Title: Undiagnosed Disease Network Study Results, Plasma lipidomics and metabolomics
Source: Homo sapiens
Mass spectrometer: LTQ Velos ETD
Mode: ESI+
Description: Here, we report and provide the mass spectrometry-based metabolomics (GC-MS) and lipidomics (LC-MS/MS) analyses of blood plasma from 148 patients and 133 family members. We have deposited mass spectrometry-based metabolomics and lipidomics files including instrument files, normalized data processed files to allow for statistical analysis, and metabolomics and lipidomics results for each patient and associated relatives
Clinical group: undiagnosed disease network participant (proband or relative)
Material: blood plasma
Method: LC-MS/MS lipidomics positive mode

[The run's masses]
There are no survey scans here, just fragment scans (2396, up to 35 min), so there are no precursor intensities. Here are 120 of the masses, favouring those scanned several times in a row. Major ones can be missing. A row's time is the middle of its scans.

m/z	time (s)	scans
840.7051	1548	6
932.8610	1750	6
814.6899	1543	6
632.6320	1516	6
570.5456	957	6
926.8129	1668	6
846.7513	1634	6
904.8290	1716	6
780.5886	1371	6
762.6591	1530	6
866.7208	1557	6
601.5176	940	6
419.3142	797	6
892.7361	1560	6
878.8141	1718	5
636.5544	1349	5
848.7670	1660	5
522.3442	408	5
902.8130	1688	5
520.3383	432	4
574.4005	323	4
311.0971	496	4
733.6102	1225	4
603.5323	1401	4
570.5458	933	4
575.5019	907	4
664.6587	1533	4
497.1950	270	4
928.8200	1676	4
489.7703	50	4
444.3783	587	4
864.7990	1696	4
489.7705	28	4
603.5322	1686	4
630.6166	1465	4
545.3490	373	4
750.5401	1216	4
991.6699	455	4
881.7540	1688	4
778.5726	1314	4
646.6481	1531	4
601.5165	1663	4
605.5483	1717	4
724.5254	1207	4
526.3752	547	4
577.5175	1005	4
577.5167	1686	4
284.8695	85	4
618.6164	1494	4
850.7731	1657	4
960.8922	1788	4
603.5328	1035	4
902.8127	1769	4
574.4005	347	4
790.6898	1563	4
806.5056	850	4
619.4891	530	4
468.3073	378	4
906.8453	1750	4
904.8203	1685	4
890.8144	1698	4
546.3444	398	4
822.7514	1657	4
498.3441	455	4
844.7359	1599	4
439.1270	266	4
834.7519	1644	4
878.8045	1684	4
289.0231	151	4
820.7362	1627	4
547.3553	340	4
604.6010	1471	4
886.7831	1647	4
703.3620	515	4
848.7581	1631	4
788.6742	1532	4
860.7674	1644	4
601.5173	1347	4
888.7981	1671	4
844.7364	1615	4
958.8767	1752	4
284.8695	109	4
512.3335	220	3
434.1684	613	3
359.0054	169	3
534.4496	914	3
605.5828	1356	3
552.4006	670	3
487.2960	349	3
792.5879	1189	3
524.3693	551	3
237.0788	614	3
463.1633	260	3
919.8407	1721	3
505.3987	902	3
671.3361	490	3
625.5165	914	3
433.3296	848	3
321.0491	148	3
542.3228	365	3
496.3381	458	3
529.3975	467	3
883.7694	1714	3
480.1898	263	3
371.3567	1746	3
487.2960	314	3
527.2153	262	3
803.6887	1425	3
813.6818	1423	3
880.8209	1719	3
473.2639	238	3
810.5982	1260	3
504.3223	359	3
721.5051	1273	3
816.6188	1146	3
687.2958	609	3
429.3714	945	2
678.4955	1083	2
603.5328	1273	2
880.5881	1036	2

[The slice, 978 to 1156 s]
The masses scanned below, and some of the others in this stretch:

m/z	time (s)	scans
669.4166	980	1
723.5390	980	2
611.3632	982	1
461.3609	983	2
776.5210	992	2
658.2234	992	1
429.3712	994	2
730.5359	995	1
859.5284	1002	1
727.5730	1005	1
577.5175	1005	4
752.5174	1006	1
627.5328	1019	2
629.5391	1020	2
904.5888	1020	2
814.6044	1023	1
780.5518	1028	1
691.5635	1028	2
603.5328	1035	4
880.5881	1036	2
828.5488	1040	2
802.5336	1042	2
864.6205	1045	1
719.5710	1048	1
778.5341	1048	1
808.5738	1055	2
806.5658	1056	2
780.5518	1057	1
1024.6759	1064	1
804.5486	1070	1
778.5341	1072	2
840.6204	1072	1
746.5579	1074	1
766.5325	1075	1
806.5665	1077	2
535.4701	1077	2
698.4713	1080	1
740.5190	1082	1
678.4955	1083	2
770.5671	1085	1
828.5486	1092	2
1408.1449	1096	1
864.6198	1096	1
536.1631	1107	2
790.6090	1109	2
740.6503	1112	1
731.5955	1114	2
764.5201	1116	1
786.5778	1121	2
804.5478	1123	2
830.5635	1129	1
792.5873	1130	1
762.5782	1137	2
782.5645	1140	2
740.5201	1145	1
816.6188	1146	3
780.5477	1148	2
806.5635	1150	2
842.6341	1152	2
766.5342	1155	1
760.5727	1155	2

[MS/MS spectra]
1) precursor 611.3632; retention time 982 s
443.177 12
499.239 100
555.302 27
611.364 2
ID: Tentative composition C40H52O3P+.
Chance of each structure for C40H51O3P [M+H]+: CC(C)(C)c1ccc(OP(Oc2ccc(-c3ccccc3)cc2)Oc2ccc(C(C)(C)C)cc2C(C)(C)C)c(C(C)(C)C)c1 (in silico) (0.10) | not listed (0.90)
Peak formulas, by exact mass: 443.177 C28H28O3P+ | 499.239 C32H36O3P+ | 555.302 C36H44O3P+ | 611.364 precursor

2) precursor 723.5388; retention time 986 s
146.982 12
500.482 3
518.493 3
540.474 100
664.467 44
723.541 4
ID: A weak lead: SM 34:2;O2, C39H77N2O6P, [M+Na]+.
Peak formulas, by exact mass: 146.982 C2H5NaO4P+ | 540.474 C34H63NNaO2+ | 664.467 C36H68NNaO6P+ | 723.541 precursor

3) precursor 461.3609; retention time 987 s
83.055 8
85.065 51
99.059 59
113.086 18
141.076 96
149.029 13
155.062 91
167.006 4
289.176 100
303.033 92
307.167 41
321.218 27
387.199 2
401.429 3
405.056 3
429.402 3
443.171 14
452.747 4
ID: Tentative composition C29H49O4+. A better scan would help confirm this. Some main peaks are unassigned, so the spectrum may be mixed.

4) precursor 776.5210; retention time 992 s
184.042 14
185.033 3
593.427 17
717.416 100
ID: Ion formula C42H76NNaO8P+; adduct and structure open. A better scan would help confirm this. Some main peaks are unassigned, so the spectrum may be mixed.

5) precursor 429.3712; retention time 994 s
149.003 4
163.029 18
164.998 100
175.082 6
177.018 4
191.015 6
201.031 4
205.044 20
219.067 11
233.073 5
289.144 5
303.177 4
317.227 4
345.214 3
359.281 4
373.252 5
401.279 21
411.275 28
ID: Ion formula C29H49O2+; adduct and structure open. A better scan would help confirm this. Some main peaks are unassigned, so the spectrum may be mixed.

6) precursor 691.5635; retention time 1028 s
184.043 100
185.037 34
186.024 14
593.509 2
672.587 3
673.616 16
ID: Likely inorganic or metal-containing ion. A better scan would help confirm this.

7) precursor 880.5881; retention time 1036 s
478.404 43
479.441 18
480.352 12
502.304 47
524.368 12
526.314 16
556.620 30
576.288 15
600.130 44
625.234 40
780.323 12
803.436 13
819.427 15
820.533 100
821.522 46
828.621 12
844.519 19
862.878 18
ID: Tentative composition C45H87NO13P+.

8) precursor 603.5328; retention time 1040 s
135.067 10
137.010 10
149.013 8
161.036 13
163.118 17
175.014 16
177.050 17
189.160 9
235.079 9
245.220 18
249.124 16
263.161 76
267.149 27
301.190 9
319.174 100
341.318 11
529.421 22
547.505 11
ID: Tentative composition C39H71O4+. Some main peaks are unassigned, so the spectrum may be mixed.

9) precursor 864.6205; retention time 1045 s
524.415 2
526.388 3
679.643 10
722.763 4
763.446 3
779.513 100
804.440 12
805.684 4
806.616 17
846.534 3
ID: Tentative composition C46H90NO11S+. A better scan would help confirm this. Some main peaks are unassigned, so the spectrum may be mixed.

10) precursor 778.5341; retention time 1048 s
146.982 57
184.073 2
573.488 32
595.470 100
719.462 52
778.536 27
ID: Tentative composition C42H78NNaO8P+.
Peak formulas, by exact mass: 146.982 C2H5NaO4P+ | 573.488 C37H65O4+ | 719.462 C39H69NaO8P+ | 778.536 precursor

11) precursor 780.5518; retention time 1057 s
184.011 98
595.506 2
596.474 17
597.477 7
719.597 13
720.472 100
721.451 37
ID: Tentative composition C44H79NO8P+. Some main peaks are unassigned, so the spectrum may be mixed.

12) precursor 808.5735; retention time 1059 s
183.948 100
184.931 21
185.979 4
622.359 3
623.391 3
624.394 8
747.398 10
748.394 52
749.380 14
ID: Tentative composition C46H81NO8P+. What was isolated is the M+2 isotope of that ion.

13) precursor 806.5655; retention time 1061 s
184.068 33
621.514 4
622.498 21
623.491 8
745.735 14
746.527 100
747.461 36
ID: Ion formula C46H81NO8P+; adduct and structure open.

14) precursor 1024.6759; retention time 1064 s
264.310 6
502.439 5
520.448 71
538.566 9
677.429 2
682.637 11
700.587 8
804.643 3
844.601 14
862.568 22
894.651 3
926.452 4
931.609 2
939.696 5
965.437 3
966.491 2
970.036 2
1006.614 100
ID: Tentative composition C52H98NO18+. A better scan would help confirm this. Some main peaks are unassigned, so the spectrum may be mixed.

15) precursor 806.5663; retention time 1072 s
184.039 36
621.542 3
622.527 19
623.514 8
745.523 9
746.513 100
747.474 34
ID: Tentative composition C46H81NO8P+.
Peak formulas, by exact mass: 184.039 C11H6NO2+ | 623.514 C38H72O4P+ | 746.513 C43H73NO7P+

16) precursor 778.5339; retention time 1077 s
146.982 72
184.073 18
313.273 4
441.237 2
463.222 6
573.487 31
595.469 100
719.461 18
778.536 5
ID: Tentative composition C42H78NNaO8P+.
Peak formulas, by exact mass: 146.982 C2H5NaO4P+ | 463.222 C23H37NaO6P+ | 573.487 C37H65O4+ | 719.461 C39H69NaO8P+ | 778.536 precursor

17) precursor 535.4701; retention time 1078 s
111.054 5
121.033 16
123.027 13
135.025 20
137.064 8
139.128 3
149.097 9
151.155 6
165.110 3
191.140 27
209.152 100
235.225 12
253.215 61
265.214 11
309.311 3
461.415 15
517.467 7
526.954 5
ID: Ion formula C34H63O4+; adduct and structure open. A better scan would help confirm this.

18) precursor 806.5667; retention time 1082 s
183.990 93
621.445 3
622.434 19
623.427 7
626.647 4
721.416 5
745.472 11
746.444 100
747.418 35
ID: Tentative composition C46H81NO8P+. Some main peaks are unassigned, so the spectrum may be mixed.

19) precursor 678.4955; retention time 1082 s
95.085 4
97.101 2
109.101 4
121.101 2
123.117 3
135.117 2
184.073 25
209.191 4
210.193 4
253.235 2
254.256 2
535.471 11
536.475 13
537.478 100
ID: Tentative composition C36H71NO8P+. What was isolated is the M+2 isotope of that ion.

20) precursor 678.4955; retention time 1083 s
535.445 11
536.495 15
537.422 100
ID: Tentative composition C36H71NO8P+. What was isolated is the M+2 isotope of that ion.

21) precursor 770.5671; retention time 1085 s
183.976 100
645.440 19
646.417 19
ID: Tentative composition C43H81NO8P+. Class: Glycerophospholipids. A better scan would help confirm this.

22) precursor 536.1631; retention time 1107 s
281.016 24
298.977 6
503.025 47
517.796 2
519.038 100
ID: Likely siloxane background ion. A better scan would help confirm this.

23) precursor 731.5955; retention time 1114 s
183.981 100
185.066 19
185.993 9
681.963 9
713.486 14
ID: Tentative composition C41H82N2O6P+. What was isolated is the M+2 isotope of that ion.

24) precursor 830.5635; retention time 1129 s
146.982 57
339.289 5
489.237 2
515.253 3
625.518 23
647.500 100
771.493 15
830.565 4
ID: C46H82NNaO8P+; most likely C46H82NO8P as [M+Na]+. No structure assigned.
Peak formulas, by exact mass: 146.982 C2H5NaO4P+ | 339.289 C21H39O3+ | 625.518 C41H69O4+ | 771.493 C43H73NaO8P+ | 830.565 precursor

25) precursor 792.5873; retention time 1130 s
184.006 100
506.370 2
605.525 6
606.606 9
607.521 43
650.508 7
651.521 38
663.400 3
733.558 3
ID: Tentative composition C46H83NO7P+.

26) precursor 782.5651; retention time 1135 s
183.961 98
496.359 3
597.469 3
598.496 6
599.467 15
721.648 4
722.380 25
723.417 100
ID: Tentative composition C44H81NO8P+. A better scan would help confirm this. Some main peaks are unassigned, so the spectrum may be mixed.

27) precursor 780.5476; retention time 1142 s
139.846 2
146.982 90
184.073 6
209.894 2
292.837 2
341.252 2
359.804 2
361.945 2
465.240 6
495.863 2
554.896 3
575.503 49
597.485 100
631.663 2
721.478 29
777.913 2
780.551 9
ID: C42H80NNaO8P+; most likely C42H80NO8P as [M+Na]+. No structure assigned.
Peak formulas, by exact mass: 146.982 C2H5NaO4P+ | 575.503 C37H67O4+ | 721.478 C39H71NaO8P+ | 780.551 precursor

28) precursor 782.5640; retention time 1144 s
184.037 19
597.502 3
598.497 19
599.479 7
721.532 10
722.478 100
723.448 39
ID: Tentative composition C44H81NO8P+. A better scan would help confirm this. Some main peaks are unassigned, so the spectrum may be mixed.

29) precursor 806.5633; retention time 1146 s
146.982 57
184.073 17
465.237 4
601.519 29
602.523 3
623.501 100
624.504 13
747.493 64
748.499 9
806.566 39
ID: Tentative composition C44H82NNaO8P+. Class: Glycerophospholipids.
Peak formulas, by exact mass: 146.982 C2H5NaO4P+ | 601.519 C39H69O4+ | 747.493 C41H73NaO8P+ | 806.566 precursor

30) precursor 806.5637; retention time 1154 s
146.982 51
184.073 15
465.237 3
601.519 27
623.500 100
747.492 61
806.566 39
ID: Likely the lipid PC 36:3 (C44H82NO8P, [M+Na]+).
Peak formulas, by exact mass: 146.982 C2H5NaO4P+ | 601.519 C39H69O4+ | 747.492 C41H73NaO8P+ | 806.566 precursor

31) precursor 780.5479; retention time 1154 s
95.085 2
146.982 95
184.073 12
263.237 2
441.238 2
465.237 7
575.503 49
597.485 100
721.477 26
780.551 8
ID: C42H80NNaO8P+; most likely C42H80NO8P as [M+Na]+. No structure assigned.
Peak formulas, by exact mass: 146.982 C2H5NaO4P+ | 465.237 C23H39NaO6P+ | 575.503 C37H67O4+ | 721.477 C39H71NaO8P+ | 780.551 precursor

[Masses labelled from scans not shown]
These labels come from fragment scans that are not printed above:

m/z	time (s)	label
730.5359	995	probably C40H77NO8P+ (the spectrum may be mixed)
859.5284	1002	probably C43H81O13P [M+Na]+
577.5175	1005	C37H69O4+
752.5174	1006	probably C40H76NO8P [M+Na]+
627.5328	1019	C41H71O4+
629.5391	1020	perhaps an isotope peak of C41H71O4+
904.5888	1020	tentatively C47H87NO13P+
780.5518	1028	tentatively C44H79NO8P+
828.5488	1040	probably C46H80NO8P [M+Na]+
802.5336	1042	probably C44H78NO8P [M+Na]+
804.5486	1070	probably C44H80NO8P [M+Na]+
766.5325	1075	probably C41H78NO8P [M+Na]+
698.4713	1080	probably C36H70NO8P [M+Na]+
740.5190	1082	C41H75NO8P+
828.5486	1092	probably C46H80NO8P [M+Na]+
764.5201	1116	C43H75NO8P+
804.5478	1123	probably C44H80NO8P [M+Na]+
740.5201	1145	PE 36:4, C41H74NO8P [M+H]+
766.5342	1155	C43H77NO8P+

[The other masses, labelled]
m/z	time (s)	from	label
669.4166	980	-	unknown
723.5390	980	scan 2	tentatively SM 34:2;O2, C39H77N2O6P [M+Na]+
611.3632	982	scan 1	tentatively C40H52O3P+
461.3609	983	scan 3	tentatively C29H49O4+ (the spectrum may be mixed)
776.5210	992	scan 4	probably C42H76NNaO8P+ (the spectrum may be mixed)
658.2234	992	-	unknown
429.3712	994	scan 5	probably C29H49O2+ (the spectrum may be mixed)
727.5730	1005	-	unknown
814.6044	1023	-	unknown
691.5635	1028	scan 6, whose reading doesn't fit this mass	unknown
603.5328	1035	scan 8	tentatively C39H71O4+ (the spectrum may be mixed)
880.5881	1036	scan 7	tentatively C45H87NO13P+
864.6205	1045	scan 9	tentatively C46H90NO11S+ (the spectrum may be mixed)
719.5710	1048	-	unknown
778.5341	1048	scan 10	tentatively C42H78NNaO8P+
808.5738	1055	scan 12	perhaps an isotope peak of C46H81NO8P+
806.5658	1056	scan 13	probably C46H81NO8P+
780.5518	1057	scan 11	tentatively C44H79NO8P+ (the spectrum may be mixed)
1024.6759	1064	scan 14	tentatively C52H98NO18+ (the spectrum may be mixed)
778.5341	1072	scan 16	tentatively C42H78NNaO8P+
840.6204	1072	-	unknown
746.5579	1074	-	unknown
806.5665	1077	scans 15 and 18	tentatively C46H81NO8P+
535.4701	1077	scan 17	probably C34H63O4+
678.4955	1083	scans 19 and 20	perhaps an isotope peak of C36H71NO8P+
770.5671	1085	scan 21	tentatively C43H81NO8P+
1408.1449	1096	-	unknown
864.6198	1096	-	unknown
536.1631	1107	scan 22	probably a siloxane background ion
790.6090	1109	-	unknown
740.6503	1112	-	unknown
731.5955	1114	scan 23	perhaps an isotope peak of C41H82N2O6P+
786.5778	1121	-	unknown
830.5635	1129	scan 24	probably C46H82NO8P [M+Na]+
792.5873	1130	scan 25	tentatively C46H83NO7P+
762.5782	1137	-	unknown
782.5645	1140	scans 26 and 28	tentatively C44H81NO8P+ (the spectrum may be mixed)
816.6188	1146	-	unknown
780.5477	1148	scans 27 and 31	probably C42H80NO8P [M+Na]+
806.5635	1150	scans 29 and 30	likely PC 36:3, C44H82NO8P [M+Na]+
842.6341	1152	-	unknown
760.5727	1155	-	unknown